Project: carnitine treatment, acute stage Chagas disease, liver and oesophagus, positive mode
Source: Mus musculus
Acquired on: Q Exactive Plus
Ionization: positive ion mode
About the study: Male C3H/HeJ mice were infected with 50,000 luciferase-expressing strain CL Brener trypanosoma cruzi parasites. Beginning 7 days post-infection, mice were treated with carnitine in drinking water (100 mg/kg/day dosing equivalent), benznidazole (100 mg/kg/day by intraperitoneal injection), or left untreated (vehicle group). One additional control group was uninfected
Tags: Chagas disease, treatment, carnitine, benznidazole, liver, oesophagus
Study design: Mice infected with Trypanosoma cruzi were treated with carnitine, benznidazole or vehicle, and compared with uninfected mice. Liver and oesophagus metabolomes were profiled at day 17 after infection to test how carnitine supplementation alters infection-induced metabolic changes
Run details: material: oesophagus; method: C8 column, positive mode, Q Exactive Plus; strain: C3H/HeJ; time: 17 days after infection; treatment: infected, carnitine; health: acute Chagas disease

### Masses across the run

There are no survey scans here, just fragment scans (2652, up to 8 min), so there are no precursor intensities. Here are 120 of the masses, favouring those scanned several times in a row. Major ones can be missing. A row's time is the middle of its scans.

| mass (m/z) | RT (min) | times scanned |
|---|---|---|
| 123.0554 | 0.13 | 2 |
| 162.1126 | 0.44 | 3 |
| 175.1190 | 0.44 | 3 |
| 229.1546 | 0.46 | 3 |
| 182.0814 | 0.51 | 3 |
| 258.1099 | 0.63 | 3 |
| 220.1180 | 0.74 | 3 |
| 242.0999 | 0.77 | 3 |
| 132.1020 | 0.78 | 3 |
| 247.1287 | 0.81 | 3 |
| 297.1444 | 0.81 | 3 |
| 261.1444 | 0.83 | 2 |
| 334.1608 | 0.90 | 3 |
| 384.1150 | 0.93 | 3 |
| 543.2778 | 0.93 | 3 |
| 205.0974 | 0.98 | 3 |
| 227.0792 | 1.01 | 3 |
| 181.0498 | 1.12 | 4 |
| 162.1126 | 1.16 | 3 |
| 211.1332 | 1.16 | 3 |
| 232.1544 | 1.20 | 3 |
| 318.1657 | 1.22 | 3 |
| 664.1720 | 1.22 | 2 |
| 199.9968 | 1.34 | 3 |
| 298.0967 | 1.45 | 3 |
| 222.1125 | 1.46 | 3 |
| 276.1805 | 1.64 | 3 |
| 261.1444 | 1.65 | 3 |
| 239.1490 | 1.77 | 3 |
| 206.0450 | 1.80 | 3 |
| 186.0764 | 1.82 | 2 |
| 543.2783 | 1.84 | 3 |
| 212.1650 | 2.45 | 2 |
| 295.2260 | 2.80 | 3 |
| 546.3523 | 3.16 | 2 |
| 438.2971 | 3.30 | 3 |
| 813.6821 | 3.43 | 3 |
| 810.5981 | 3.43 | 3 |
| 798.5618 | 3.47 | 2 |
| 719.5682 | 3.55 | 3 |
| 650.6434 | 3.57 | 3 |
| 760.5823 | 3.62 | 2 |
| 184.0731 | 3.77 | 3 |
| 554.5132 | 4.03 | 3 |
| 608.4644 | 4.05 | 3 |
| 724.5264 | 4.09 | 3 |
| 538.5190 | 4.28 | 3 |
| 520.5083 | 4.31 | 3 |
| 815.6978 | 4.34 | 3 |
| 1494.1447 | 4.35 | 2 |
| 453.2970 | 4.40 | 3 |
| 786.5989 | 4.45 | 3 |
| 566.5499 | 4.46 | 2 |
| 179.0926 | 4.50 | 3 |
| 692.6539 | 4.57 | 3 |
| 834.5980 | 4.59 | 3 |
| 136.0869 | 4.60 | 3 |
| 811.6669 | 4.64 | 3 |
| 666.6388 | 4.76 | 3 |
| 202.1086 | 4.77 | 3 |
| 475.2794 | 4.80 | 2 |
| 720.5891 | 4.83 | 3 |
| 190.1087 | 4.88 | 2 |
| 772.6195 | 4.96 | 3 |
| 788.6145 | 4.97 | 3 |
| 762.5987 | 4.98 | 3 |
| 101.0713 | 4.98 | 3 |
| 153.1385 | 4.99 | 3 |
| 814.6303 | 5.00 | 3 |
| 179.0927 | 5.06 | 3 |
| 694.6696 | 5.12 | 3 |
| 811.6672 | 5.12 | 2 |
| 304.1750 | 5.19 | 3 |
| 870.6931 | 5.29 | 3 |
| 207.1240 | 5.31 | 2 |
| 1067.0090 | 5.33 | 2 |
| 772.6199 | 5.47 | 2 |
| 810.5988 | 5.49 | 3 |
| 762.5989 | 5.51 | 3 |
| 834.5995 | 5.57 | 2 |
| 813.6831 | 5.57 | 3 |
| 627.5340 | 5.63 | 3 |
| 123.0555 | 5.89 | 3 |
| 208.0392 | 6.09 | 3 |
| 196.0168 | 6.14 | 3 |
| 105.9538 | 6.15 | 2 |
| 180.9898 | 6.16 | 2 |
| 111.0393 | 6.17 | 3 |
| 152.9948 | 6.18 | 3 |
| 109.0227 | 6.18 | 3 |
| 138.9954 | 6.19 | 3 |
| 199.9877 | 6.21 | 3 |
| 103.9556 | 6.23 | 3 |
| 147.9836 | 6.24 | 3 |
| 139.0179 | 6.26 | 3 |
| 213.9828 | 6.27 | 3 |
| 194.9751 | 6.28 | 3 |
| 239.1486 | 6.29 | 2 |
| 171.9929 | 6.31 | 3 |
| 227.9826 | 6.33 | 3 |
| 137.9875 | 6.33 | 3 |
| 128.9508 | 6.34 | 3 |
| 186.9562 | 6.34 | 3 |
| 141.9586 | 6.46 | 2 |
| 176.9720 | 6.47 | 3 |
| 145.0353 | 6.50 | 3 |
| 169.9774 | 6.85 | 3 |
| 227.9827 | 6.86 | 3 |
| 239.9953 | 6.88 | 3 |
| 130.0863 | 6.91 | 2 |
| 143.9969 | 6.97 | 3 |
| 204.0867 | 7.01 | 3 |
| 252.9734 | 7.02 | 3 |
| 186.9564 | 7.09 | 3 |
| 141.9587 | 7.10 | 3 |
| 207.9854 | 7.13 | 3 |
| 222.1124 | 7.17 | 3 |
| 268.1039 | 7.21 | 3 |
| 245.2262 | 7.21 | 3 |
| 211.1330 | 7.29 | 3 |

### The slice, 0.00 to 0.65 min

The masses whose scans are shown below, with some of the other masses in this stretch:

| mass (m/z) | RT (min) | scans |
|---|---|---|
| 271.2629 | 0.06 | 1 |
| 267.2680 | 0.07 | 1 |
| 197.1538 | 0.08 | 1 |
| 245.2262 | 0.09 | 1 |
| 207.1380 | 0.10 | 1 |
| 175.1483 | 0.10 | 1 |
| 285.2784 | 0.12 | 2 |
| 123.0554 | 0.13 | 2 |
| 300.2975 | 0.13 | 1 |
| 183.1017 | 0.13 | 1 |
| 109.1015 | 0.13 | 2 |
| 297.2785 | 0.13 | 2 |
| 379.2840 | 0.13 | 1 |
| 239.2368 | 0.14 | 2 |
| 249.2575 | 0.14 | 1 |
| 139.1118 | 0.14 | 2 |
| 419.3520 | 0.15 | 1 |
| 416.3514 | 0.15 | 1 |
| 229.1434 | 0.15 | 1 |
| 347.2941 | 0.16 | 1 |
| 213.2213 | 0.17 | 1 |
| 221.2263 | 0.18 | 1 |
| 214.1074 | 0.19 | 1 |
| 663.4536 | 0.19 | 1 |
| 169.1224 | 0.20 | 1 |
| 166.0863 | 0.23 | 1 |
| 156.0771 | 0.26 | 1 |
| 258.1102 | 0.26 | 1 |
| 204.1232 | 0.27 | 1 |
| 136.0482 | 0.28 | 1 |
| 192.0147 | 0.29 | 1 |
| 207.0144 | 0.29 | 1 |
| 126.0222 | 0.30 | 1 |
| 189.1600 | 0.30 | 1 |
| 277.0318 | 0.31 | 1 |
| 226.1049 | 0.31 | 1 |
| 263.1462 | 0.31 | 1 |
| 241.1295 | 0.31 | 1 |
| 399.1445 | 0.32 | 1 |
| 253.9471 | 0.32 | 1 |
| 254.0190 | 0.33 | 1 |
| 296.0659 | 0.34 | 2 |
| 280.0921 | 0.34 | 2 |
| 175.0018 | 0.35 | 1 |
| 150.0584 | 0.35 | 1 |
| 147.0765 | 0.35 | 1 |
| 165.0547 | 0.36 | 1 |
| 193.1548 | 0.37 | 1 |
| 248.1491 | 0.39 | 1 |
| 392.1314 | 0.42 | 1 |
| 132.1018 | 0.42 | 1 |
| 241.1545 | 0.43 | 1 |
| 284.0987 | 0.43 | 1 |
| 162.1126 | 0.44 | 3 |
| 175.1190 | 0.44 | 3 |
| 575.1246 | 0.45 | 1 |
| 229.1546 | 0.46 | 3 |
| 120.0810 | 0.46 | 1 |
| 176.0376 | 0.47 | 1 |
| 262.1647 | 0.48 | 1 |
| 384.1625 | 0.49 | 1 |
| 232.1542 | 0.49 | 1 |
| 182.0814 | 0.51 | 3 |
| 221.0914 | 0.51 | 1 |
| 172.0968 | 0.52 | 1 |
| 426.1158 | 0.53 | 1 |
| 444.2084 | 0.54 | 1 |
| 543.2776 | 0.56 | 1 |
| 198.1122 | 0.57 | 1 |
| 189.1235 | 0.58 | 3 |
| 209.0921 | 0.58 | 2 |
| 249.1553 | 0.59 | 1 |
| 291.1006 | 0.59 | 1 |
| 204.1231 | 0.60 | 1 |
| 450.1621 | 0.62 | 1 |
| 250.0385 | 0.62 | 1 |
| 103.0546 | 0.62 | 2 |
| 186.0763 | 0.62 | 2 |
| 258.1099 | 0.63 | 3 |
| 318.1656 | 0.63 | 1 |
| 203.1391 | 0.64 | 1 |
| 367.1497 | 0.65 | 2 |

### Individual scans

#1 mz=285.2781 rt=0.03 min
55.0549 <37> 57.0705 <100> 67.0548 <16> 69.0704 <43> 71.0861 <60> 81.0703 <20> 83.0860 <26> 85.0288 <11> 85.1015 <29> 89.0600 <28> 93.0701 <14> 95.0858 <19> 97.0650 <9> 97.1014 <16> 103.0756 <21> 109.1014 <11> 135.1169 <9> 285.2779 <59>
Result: [M+H]+ of C18H36O2; a weak lead is stearic acid, CCCCCCCCCCCCCCCCCC(=O)O or something close to it. Confidence 0.51. Likely class: Fatty Acyls.
Peak assignments:
55.0549 = C4H7+
57.0705 = C4H9+
67.0548 = C5H7+
69.0704 = C5H9+
71.0861 = C5H11+
81.0703 = C6H9+
83.0860 = C6H11+
85.1015 = C6H13+
93.0701 = C7H9+
95.0858 = C7H11+
97.0650 = C6H9O+
97.1014 = C7H13+
103.0756 = C5H11O2+
109.1014 = C8H13+
135.1169 = C10H15+
285.2779 = C18H37O2+ (precursor)

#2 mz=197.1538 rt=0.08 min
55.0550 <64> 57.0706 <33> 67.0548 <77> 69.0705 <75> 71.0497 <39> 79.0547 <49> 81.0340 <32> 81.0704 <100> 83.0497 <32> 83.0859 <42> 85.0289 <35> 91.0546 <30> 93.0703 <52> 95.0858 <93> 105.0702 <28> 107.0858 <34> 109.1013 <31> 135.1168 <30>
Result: The ion is best explained as C12H21O2+.
Peak assignments:
55.0550 = C4H7+
57.0706 = C4H9+
67.0548 = C5H7+
69.0705 = C5H9+
71.0497 = C4H7O+
79.0547 = C6H7+
81.0340 = C5H5O+
81.0704 = C6H9+
83.0497 = C5H7O+
83.0859 = C6H11+
85.0289 = C4H5O2+
91.0546 = C7H7+
93.0703 = C7H9+
95.0858 = C7H11+
105.0702 = C8H9+
107.0858 = C8H11+
109.1013 = C8H13+
135.1168 = C10H15+

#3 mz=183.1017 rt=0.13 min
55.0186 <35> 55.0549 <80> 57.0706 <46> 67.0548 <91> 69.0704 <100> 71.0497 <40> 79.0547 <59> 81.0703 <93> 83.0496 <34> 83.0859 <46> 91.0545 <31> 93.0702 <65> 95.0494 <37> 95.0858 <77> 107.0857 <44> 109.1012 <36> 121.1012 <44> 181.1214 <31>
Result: Level 4: C10H15O3+.
Peak assignments:
55.0186 = C3H3O+
55.0549 = C4H7+
57.0706 = C4H9+
67.0548 = C5H7+
69.0704 = C5H9+
71.0497 = C4H7O+
79.0547 = C6H7+
81.0703 = C6H9+
83.0496 = C5H7O+
83.0859 = C6H11+
91.0545 = C7H7+
93.0702 = C7H9+
95.0494 = C6H7O+
95.0858 = C7H11+
107.0857 = C8H11+
109.1012 = C8H13+
121.1012 = C9H13+

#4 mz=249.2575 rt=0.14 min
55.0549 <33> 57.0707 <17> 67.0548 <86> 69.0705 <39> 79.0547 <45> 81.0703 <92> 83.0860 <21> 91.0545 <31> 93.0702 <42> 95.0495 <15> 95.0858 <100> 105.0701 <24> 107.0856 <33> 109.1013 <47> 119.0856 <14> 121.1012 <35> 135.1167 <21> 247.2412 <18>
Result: Appears at about the same time as scan 1, and together they fit one molecule, C18H36O2, as [M+H]+ there and [M+H-2H2O]+ here. So this ion is probably C18H33+.
Peak assignments:
55.0549 = C4H7+
57.0707 = C4H9+
67.0548 = C5H7+
69.0705 = C5H9+
79.0547 = C6H7+
81.0703 = C6H9+
83.0860 = C6H11+
93.0702 = C7H9+
95.0858 = C7H11+
107.0856 = C8H11+
109.1013 = C8H13+
121.1012 = C9H13+
135.1167 = C10H15+

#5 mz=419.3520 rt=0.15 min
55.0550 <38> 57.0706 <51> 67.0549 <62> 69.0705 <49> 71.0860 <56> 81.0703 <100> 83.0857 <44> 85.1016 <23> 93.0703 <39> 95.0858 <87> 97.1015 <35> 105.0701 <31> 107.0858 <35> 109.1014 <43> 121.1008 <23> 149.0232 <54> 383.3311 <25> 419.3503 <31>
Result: C27H47O3+; most likely C27H46O3 as [M+H]+. No structure assigned. Confidence 0.96. Likely class: Steroids and steroid derivatives.
Ranked candidates for C27H46O3 [M+H]+:
7alpha,25-dihydroxycholesterol, CC(CCCC(C)(C)O)C1CCC2C3C(O)C=C4CC(O)CCC4(C)C3CCC12C 12%
cholestan-6-oxo-3,5-diol (LMST01010126), CC(C)CCCC(C)C1CCC2C3CC(=O)C4(O)CC(O)CCC4(C)C3CCC12C 11%
CC(C)CCCC(C)C1CCC2C3C=CC4(OO)CC(O)CCC4(C)C3CCC12C 5%
cholest-5-ene-3beta,7alpha,26-triol, CC(CO)CCCC(C)C1CCC2C3C(O)C=C4CC(O)CCC4(C)C3CCC12C 5%
CC(C)CCCC(C)C1CCC2C3C(O)C=C4CC(O)C(O)CC4(C)C3CCC12C 5%
something else 62%
Peak assignments:
55.0550 = C4H7+
57.0706 = C4H9+
67.0549 = C5H7+
69.0705 = C5H9+
71.0860 = C5H11+
81.0703 = C6H9+
83.0857 = C6H11+
85.1016 = C6H13+
93.0703 = C7H9+
95.0858 = C7H11+
97.1015 = C7H13+
105.0701 = C8H9+
107.0858 = C8H11+
109.1014 = C8H13+
121.1008 = C9H13+
383.3311 = C27H43O+
419.3503 = C27H47O3+ (precursor)

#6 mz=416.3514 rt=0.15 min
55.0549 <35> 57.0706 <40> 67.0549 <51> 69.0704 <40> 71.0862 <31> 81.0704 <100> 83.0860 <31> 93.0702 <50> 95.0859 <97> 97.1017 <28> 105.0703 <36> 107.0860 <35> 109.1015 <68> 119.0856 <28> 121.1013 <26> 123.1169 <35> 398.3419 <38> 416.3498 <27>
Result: Composition C27H46NO2+; not identified further. Confidence 1.00.
Peak assignments:
55.0549 = C4H7+
57.0706 = C4H9+
67.0549 = C5H7+
69.0704 = C5H9+
71.0862 = C5H11+
81.0704 = C6H9+
83.0860 = C6H11+
93.0702 = C7H9+
95.0859 = C7H11+
97.1017 = C7H13+
105.0703 = C8H9+
107.0860 = C8H11+
109.1015 = C8H13+
119.0856 = C9H11+
121.1013 = C9H13+
123.1169 = C9H15+
398.3419 = C27H44NO+
416.3498 = C27H46NO2+ (precursor)

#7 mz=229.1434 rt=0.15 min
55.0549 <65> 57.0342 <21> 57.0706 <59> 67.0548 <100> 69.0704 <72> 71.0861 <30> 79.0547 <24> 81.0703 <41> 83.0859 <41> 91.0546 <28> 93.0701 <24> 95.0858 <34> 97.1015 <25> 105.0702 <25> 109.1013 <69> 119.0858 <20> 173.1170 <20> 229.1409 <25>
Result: C12H21O4+ fits the precursor's mass; [M+H]+ of C12H20O4. Structure not assigned.
Peak assignments:
55.0549 = C4H7+
57.0342 = C3H5O+
57.0706 = C4H9+
67.0548 = C5H7+
69.0704 = C5H9+
71.0861 = C5H11+
79.0547 = C6H7+
81.0703 = C6H9+
83.0859 = C6H11+
91.0546 = C7H7+
93.0701 = C7H9+
95.0858 = C7H11+
97.1015 = C7H13+
105.0702 = C8H9+
109.1013 = C8H13+
119.0858 = C9H11+
173.1170 = C9H17O3+

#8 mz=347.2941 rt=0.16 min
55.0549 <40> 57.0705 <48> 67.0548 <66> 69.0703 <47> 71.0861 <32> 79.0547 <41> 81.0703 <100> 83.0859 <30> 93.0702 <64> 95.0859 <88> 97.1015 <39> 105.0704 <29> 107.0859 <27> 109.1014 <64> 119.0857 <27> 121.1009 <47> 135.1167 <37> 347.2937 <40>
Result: Composition C23H39O2+; not identified further. Confidence 0.99.
Peak assignments:
55.0549 = C4H7+
57.0705 = C4H9+
67.0548 = C5H7+
69.0703 = C5H9+
71.0861 = C5H11+
79.0547 = C6H7+
81.0703 = C6H9+
83.0859 = C6H11+
93.0702 = C7H9+
95.0859 = C7H11+
97.1015 = C7H13+
105.0704 = C8H9+
107.0859 = C8H11+
109.1014 = C8H13+
119.0857 = C9H11+
121.1009 = C9H13+
135.1167 = C10H15+
347.2937 = C23H39O2+ (precursor)

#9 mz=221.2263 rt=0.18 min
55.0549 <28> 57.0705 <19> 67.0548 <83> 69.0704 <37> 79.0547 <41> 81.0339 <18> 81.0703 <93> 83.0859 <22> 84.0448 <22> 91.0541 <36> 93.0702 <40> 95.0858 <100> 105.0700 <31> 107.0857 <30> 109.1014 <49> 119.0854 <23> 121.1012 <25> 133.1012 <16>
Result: Composition C16H29+; not identified further. Confidence 1.00.
Peak assignments:
55.0549 = C4H7+
57.0705 = C4H9+
67.0548 = C5H7+
69.0704 = C5H9+
79.0547 = C6H7+
81.0703 = C6H9+
83.0859 = C6H11+
93.0702 = C7H9+
95.0858 = C7H11+
107.0857 = C8H11+
109.1014 = C8H13+
121.1012 = C9H13+

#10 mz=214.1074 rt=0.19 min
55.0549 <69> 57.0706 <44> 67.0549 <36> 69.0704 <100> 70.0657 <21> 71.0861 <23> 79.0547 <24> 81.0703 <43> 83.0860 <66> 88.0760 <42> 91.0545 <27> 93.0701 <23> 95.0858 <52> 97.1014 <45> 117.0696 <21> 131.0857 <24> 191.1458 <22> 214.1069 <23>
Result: Composition C10H16NO4+; not identified further. Confidence 0.94.
Peak assignments:
55.0549 = C4H7+
57.0706 = C4H9+
67.0549 = C5H7+
69.0704 = C5H9+
71.0861 = C5H11+
79.0547 = C6H7+
81.0703 = C6H9+
83.0860 = C6H11+
91.0545 = C7H7+
93.0701 = C7H9+
95.0858 = C7H11+
97.1014 = C7H13+
117.0696 = C9H9+

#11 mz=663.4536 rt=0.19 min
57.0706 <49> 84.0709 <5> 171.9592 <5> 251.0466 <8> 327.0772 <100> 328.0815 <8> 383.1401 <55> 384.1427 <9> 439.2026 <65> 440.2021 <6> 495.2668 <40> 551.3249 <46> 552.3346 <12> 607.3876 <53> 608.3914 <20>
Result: C42H63O4P, [M+H]+: Tris(2,4-di-tert-butylphenyl)phosphate or an isomer (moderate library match). CC(C)(C)c1ccc(OP(=O)(Oc2ccc(C(C)(C)C)cc2C(C)(C)C)Oc2ccc(C(C)(C)C)cc2C(C)(C)C)c(C(C)(C)C)c1.
Peak assignments:
327.0772 = C18H16O4P+
383.1401 = C22H24O4P+
439.2026 = C26H32O4P+
495.2668 = C30H40O4P+
552.3346 = C34H49O4P+•

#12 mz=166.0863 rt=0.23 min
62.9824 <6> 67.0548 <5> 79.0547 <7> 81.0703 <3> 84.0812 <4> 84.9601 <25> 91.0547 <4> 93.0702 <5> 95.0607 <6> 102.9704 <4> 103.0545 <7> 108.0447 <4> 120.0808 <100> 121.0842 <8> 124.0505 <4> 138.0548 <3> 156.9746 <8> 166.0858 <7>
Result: C9H12NO2+; most likely C9H11NO2 as [M+H]+. No structure assigned. Confidence 0.95.
Ranked candidates for C9H11NO2 [M+H]+:
Phenylalanine, NC(Cc1ccccc1)C(=O)O 48%
something else 52%
Peak assignments:
67.0548 = C5H7+
79.0547 = C6H7+
84.0812 = C5H10N+
93.0702 = C7H9+
103.0545 = C8H7+
108.0447 = C6H6NO+
120.0808 = C8H10N+
166.0858 = C9H12NO2+ (precursor)

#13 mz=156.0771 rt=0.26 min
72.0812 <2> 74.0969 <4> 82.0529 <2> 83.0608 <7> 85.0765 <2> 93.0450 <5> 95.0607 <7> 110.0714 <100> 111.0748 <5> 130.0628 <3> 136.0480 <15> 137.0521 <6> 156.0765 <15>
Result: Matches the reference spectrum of histidine. Formula C6H9N3O2, ion [M+H]+, structure NC(Cc1cnc[nH]1)C(=O)O.
Peak assignments:
83.0608 = C4H7N2+
93.0450 = C5H5N2+
95.0607 = C5H7N2+
110.0714 = C5H8N3+ histidine immonium
156.0765 = C6H10N3O2+ (precursor)

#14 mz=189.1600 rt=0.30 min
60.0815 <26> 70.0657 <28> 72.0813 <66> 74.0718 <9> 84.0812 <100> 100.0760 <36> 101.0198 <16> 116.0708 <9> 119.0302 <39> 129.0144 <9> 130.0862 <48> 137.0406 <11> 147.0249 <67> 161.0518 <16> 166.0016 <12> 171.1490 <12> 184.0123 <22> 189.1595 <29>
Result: Composition C9H21N2O2+; not identified further. Confidence 1.00.
Peak assignments:
60.0815 = C3H10N+
70.0657 = C4H8N+
72.0813 = C4H10N+
84.0812 = C5H10N+
100.0760 = C5H10NO+
116.0708 = C5H10NO2+
130.0862 = C6H12NO2+
171.1490 = C9H19N2O+
189.1595 = C9H21N2O2+ (precursor)

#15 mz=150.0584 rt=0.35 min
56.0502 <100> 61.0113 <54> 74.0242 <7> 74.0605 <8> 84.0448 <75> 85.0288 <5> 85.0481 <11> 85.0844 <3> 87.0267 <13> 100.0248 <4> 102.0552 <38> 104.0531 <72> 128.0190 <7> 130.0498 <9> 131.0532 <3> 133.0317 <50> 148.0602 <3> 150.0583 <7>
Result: Methionine, C5H11NO2S, [M+H]+, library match (level 2). SMILES CSCCC(N)C(=O)O.
Peak assignments:
56.0502 = C3H6N+
61.0113 = C2H5S+
74.0242 = C2H4NO2+
74.0605 = C3H8NO+
84.0448 = C4H6NO+
85.0288 = C4H5O2+
87.0267 = C4H7S+
102.0552 = C4H8NO2+
104.0531 = C4H10NS+
133.0317 = C5H9O2S+
150.0583 = C5H12NO2S+ (precursor)

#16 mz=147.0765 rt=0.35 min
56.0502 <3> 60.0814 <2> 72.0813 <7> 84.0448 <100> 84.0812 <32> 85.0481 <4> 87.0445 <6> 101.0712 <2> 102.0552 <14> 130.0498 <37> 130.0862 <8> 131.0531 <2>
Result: C5H10N2O3, seen as [M+H]+. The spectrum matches Glutamine, NC(=O)CCC(N)C(=O)O (MSI level 2). Class: Organic acids and derivatives / Carboxylic acids and derivatives.
Peak assignments:
56.0502 = C3H6N+
84.0448 = C4H6NO+
101.0712 = C4H9N2O+
102.0552 = C4H8NO2+
130.0498 = C5H8NO3+

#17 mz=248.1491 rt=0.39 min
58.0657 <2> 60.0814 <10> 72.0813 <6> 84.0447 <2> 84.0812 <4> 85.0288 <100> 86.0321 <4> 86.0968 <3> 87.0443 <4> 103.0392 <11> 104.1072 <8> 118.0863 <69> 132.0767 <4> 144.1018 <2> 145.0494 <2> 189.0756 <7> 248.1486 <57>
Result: Fragments are those of a acylcarnitine. Mass fits CAR 4:0;O, C11H21NO5, as [M+H]+.
Peak assignments:
60.0814 = C3H10N+
72.0813 = C4H10N+
84.0812 = C5H10N+
85.0288 = C4H5O2+
103.0392 = C4H7O3+
104.1072 = C5H14NO+
118.0863 = C5H12NO2+
189.0756 = C8H13O5+
248.1486 = C11H22NO5+ (precursor)

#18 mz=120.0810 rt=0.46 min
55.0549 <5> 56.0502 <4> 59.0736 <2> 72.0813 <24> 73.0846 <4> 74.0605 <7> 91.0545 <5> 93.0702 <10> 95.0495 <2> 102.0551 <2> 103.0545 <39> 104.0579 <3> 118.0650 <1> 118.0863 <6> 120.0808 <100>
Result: Composition C8H10N+; not identified further. Confidence 0.96.
Peak assignments:
55.0549 = C4H7+
56.0502 = C3H6N+
91.0545 = C7H7+
93.0702 = C7H9+
103.0545 = C8H7+
120.0808 = C8H10N+ (precursor)

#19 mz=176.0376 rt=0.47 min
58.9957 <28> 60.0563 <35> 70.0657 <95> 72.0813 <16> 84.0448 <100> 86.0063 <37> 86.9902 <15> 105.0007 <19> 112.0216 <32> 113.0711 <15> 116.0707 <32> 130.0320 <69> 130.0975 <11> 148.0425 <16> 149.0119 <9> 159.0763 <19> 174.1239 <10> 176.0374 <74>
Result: Composition C6H10NO3S+; not identified further. Confidence 0.99. Likely class: Carboxylic acids and derivatives.
Peak assignments:
58.9957 = C2H3S+
70.0657 = C4H8N+
72.0813 = C4H10N+
84.0448 = C4H6NO+
86.0063 = C3H4NS+
86.9902 = C3H3OS+
105.0007 = C3H5O2S+
112.0216 = C5H6NS+
116.0707 = C5H10NO2+
130.0320 = C5H8NOS+
148.0425 = C5H10NO2S+
176.0374 = C6H10NO3S+ (precursor)

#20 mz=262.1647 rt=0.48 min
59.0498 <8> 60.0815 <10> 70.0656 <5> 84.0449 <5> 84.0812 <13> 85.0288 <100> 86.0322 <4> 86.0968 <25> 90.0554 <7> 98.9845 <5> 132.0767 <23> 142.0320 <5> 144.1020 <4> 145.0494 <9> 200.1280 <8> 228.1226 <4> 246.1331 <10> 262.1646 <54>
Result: acylcarnitine; CAR 5:0;O; C12H23NO5; [M+H]+. The places of the oxygens and of any double bond are not determined.
Peak assignments:
59.0498 = C3H7O+
60.0815 = C3H10N+
70.0656 = C4H8N+
84.0449 = C4H6NO+
84.0812 = C5H10N+
85.0288 = C4H5O2+
86.0968 = C5H12N+
90.0554 = C3H8NO2+
145.0494 = C6H9O4+
200.1280 = C10H18NO3+
228.1226 = C11H18NO4+
246.1331 = C11H20NO5+
262.1646 = C12H24NO5+ (precursor)

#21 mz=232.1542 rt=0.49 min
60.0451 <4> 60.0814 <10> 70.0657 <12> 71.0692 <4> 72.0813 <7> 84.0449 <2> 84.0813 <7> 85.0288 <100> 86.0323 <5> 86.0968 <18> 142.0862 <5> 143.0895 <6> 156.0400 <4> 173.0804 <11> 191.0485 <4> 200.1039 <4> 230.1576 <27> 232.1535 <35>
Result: [M+H]+ of CAR 4:0, C11H21NO4 (rule-based lipid annotation). Branching and the place of the chain on the backbone are not determined.
Peak assignments:
60.0451 = C2H6NO+
60.0814 = C3H10N+
70.0657 = C4H8N+
72.0813 = C4H10N+
84.0813 = C5H10N+
85.0288 = C4H5O2+
86.0968 = C5H12N+
142.0862 = C7H12NO2+
173.0804 = C8H13O4+
232.1535 = C11H22NO4+ (precursor)

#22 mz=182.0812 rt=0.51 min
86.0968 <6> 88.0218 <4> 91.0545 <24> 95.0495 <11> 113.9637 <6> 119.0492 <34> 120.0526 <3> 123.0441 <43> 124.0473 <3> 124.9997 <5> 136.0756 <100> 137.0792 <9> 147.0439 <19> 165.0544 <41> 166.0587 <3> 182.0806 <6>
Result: Composition C9H12NO3+; not identified further. Confidence 1.00. Likely class: Carboxylic acids and derivatives.
Peak assignments:
91.0545 = C7H7+
95.0495 = C6H7O+
119.0492 = C8H7O+
123.0441 = C7H7O2+
136.0756 = C8H10NO+
147.0439 = C9H7O2+
165.0544 = C9H9O3+
182.0806 = C9H12NO3+ (precursor)

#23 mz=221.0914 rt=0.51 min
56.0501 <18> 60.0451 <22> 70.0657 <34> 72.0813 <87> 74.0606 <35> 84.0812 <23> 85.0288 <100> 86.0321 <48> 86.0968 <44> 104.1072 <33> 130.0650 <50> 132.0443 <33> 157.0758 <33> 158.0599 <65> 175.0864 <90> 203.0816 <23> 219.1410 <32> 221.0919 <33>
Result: Composition C11H13N2O3+; not identified further. Confidence 0.97.
Ranked candidates for C11H12N2O3 [M+H]+:
Oxindolylalanine, NC(CC1C(=O)Nc2ccccc21)C(=O)O 20%
O=CC1CC2(O)c3ccccc3NC2(O)N1 4%
something else 76%
Peak assignments:
56.0501 = C3H6N+
60.0451 = C2H6NO+
70.0657 = C4H8N+
74.0606 = C3H8NO+
84.0812 = C5H10N+
85.0288 = C4H5O2+
130.0650 = C9H8N+
132.0443 = C8H6NO+
157.0758 = C10H9N2+
158.0599 = C10H8NO+
175.0864 = C10H11N2O+
203.0816 = C11H11N2O2+
221.0919 = C11H13N2O3+ (precursor)

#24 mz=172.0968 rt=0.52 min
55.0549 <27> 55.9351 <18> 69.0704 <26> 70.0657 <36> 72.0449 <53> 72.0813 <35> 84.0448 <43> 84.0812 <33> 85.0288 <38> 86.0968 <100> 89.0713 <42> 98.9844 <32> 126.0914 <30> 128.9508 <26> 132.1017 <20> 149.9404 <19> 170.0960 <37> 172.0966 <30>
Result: C8H14NO3+; most likely C8H13NO3 as [M+H]+. No structure assigned. Confidence 0.77.
Peak assignments:
55.0549 = C4H7+
69.0704 = C5H9+
70.0657 = C4H8N+
72.0449 = C3H6NO+
72.0813 = C4H10N+
84.0448 = C4H6NO+
84.0812 = C5H10N+
85.0288 = C4H5O2+
86.0968 = C5H12N+
126.0914 = C7H12NO+
172.0966 = C8H14NO3+ (precursor)

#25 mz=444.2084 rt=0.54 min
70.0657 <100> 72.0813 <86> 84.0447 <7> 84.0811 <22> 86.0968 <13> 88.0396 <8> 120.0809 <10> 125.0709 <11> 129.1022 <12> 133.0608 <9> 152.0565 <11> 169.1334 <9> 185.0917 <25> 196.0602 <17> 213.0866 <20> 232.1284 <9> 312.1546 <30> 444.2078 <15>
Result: C18H30N5O8+; most likely C18H29N5O8 as [M+H]+. No structure assigned. Confidence 0.96. Likely class: Polypeptides.
Ranked candidates for C18H29N5O8 [M+H]+:
CC(C)C(NC(=O)C1CCCN1C(=O)C(N)CC(=O)O)C(=O)NC(CC(N)=O)C(=O)O (in silico) 18%
something else 82%
Peak assignments:
70.0657 = C4H8N+
72.0813 = C4H10N+
84.0447 = C4H6NO+
84.0811 = C5H10N+
86.0968 = C5H12N+
88.0396 = C3H6NO2+
120.0809 = C8H10N+
125.0709 = C6H9N2O+
129.1022 = C6H13N2O+
133.0608 = C4H9N2O3+
169.1334 = C9H17N2O+
185.0917 = C8H13N2O3+
196.0602 = C9H10NO4+
213.0866 = C9H13N2O4+
312.1546 = C14H22N3O5+
444.2078 = C18H30N5O8+ (precursor)

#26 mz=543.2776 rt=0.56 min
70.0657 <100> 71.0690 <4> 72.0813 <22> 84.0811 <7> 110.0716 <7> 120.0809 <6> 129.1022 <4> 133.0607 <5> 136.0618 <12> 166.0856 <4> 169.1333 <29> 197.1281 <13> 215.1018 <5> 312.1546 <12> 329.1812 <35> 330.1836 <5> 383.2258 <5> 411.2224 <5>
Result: C23H39N6O9+; most likely C23H38N6O9 as [M+H]+. No structure assigned. Confidence 0.96.
Ranked candidates for C23H38N6O9 [M+H]+:
CC(C)C(N)C(=O)NC(CC(=O)O)C(=O)N1CCCC1C(=O)NC(C(=O)NC(CC(N)=O)C(=O)O)C(C)C (in silico) 20%
something else 80%
Peak assignments:
70.0657 = C4H8N+
72.0813 = C4H10N+
84.0811 = C5H10N+
110.0716 = C5H8N3+
120.0809 = C8H10N+
133.0607 = C4H9N2O3+
136.0618 = C5H6N5+
169.1333 = C9H17N2O+
197.1281 = C10H17N2O2+
383.2258 = C13H31N6O7+

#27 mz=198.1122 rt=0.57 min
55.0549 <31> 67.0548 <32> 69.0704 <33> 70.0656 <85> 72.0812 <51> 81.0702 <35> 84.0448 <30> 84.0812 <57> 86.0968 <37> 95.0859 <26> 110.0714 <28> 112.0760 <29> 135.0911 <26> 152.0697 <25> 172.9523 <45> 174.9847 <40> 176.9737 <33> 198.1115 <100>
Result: Composition C10H16NO3+; not identified further. Confidence 0.93.
Peak assignments:
55.0549 = C4H7+
67.0548 = C5H7+
69.0704 = C5H9+
70.0656 = C4H8N+
72.0812 = C4H10N+
81.0702 = C6H9+
84.0448 = C4H6NO+
84.0812 = C5H10N+
86.0968 = C5H12N+
95.0859 = C7H11+
112.0760 = C6H10NO+
198.1115 = C10H16NO3+ (precursor)

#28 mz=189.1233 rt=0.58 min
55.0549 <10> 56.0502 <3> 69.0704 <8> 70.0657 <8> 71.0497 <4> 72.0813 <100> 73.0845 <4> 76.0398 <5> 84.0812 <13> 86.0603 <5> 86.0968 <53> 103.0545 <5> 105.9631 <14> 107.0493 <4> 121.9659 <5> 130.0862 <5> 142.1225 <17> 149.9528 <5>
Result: Comes out with scan 24, and together they fit one molecule, C8H13NO3, as [M+H]+ there and [M+NH4]+ here. The ion is then C8H17N2O3+.
Peak assignments:
55.0549 = C4H7+
69.0704 = C5H9+
70.0657 = C4H8N+
72.0813 = C4H10N+
76.0398 = C2H6NO2+
84.0812 = C5H10N+
86.0603 = C4H8NO+
86.0968 = C5H12N+
107.0493 = C7H7O+
130.0862 = C6H12NO2+

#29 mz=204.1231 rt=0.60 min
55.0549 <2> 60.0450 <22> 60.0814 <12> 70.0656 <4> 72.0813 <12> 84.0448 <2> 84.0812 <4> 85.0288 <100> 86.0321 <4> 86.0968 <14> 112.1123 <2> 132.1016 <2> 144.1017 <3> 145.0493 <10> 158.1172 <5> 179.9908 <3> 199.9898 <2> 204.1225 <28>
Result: Composition C9H18NO4+; not identified further. Confidence 1.00.
Peak assignments:
60.0450 = C2H6NO+
60.0814 = C3H10N+
72.0813 = C4H10N+
85.0288 = C4H5O2+
86.0968 = C5H12N+
145.0493 = C6H9O4+
158.1172 = C8H16NO2+
204.1225 = C9H18NO4+ (precursor)

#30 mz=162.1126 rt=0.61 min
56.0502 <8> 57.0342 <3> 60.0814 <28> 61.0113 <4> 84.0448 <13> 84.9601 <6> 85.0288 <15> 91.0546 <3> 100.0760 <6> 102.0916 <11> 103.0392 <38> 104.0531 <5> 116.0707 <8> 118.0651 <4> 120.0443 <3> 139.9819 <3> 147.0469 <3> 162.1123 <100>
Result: Composition C7H16NO3+; not identified further. Confidence 1.00. Likely class: Organonitrogen compounds.
Peak assignments:
56.0502 = C3H6N+
57.0342 = C3H5O+
60.0814 = C3H10N+
84.0448 = C4H6NO+
85.0288 = C4H5O2+
91.0546 = C7H7+
100.0760 = C5H10NO+
102.0916 = C5H12NO+
103.0392 = C4H7O3+
116.0707 = C5H10NO2+
162.1123 = C7H16NO3+ (precursor)

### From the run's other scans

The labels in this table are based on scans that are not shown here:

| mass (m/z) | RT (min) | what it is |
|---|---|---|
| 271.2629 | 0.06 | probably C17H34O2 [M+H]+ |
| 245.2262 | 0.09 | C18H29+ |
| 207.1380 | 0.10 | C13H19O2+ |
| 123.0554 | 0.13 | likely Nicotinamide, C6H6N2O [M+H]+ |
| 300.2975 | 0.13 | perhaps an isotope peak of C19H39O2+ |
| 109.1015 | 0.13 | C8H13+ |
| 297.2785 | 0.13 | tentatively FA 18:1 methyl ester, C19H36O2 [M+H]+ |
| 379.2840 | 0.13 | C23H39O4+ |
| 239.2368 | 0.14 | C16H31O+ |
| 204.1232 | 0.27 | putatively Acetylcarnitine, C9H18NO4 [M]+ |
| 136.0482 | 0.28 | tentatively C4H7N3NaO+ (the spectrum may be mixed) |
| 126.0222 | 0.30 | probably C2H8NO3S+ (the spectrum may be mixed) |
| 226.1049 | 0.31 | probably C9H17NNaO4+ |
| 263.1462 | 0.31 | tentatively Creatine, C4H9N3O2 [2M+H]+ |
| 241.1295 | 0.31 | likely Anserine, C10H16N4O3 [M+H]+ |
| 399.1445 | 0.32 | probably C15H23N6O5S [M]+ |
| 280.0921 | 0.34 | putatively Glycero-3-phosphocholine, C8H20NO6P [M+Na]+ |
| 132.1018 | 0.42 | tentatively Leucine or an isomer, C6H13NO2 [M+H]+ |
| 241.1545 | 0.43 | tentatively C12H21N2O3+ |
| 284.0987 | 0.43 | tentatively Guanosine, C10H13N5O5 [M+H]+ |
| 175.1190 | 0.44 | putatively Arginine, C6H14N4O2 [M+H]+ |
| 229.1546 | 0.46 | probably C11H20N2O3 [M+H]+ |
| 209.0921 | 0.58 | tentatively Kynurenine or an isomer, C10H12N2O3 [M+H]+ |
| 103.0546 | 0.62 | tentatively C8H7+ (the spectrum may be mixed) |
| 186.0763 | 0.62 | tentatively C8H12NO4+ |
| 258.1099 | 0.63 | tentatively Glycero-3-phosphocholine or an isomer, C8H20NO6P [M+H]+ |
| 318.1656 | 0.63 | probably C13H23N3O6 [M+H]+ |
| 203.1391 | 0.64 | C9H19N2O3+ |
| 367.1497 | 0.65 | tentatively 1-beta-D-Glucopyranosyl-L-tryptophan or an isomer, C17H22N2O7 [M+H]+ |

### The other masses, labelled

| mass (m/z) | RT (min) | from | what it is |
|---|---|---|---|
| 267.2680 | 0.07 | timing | probably [M+H-H2O]+ of the molecule that gives 285.2784 (tentatively stearic acid or an isomer) |
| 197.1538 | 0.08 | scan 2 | C12H21O2+ |
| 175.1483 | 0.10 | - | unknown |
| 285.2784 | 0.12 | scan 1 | tentatively stearic acid or an isomer, C18H36O2 [M+H]+ |
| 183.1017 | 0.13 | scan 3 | C10H15O3+ |
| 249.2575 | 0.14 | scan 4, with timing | probably [M+H-2H2O]+ of the molecule that gives 285.2784 (tentatively stearic acid or an isomer) |
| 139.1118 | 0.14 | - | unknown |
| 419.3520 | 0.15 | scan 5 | probably C27H46O3 [M+H]+ |
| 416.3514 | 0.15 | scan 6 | C27H46NO2+ |
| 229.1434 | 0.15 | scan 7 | probably C12H20O4 [M+H]+ |
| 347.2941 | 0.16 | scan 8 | C23H39O2+ |
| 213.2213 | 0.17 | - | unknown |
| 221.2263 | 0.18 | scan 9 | C16H29+ |
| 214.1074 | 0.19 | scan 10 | C10H16NO4+ |
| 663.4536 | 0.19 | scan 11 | tentatively Tris(2,4-di-tert-butylphenyl)phosphate or an isomer, C42H63O4P [M+H]+, usually a lab contaminant |
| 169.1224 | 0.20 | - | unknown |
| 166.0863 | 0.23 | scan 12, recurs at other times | probably C9H11NO2 [M+H]+ (perhaps background, or a peak's tail) |
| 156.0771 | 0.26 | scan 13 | putatively histidine, C6H9N3O2 [M+H]+ |
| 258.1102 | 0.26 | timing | probably [M+H]+ of the molecule that gives 280.0921 (putatively Glycero-3-phosphocholine) |
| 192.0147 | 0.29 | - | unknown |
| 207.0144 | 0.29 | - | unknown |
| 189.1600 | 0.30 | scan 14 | C9H21N2O2+ |
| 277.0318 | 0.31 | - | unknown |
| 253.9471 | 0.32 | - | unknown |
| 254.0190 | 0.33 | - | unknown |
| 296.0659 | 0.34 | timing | probably [M+K]+ of the molecule that gives 280.0921 (putatively Glycero-3-phosphocholine) |
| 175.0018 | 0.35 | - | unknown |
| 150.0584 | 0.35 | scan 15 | putatively Methionine, C5H11NO2S [M+H]+ |
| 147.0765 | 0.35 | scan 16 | putatively Glutamine, C5H10N2O3 [M+H]+ |
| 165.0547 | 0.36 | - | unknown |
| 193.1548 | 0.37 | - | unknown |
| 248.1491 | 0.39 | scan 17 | CAR 4:0;O, C11H21NO5 [M+H]+ |
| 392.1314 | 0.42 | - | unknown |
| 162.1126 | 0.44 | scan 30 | C7H16NO3+ |
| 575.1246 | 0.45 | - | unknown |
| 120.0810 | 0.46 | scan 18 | C8H10N+ |
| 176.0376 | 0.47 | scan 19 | C6H10NO3S+ |
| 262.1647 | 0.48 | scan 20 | CAR 5:0;O, C12H23NO5 [M+H]+ |
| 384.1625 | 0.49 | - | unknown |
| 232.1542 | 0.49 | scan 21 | CAR 4:0, C11H21NO4 [M+H]+ |
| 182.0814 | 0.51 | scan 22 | C9H12NO3+ |
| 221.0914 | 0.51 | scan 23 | C11H13N2O3+ |
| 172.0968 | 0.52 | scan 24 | probably C8H13NO3 [M+H]+ |
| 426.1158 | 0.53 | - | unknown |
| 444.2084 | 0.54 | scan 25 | probably C18H29N5O8 [M+H]+ |
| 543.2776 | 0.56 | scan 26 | probably C23H38N6O9 [M+H]+ |
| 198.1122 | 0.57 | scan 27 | C10H16NO3+ |
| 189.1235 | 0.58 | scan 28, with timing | probably [M+NH4]+ of the molecule that gives 172.0968 (C8H13NO3) |
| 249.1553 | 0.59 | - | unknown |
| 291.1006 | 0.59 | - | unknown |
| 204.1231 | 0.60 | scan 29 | C9H18NO4+ |
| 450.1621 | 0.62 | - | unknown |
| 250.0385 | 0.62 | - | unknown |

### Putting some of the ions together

- At 0.12 min, 3 masses probably come from one molecule, tentatively stearic acid or an isomer (C18H36O2): 285.2784 [M+H]+, 267.2680 [M+H-H2O]+ and 249.2575 [M+H-2H2O]+.
- At 0.34 min, 3 masses probably come from one molecule, putatively Glycero-3-phosphocholine (C8H20NO6P): 280.0921 [M+Na]+, 258.1102 [M+H]+ and 296.0659 [M+K]+.
- At 0.52 min, 2 masses probably come from one molecule, C8H13NO3: 172.0968 [M+H]+ and 189.1235 [M+NH4]+.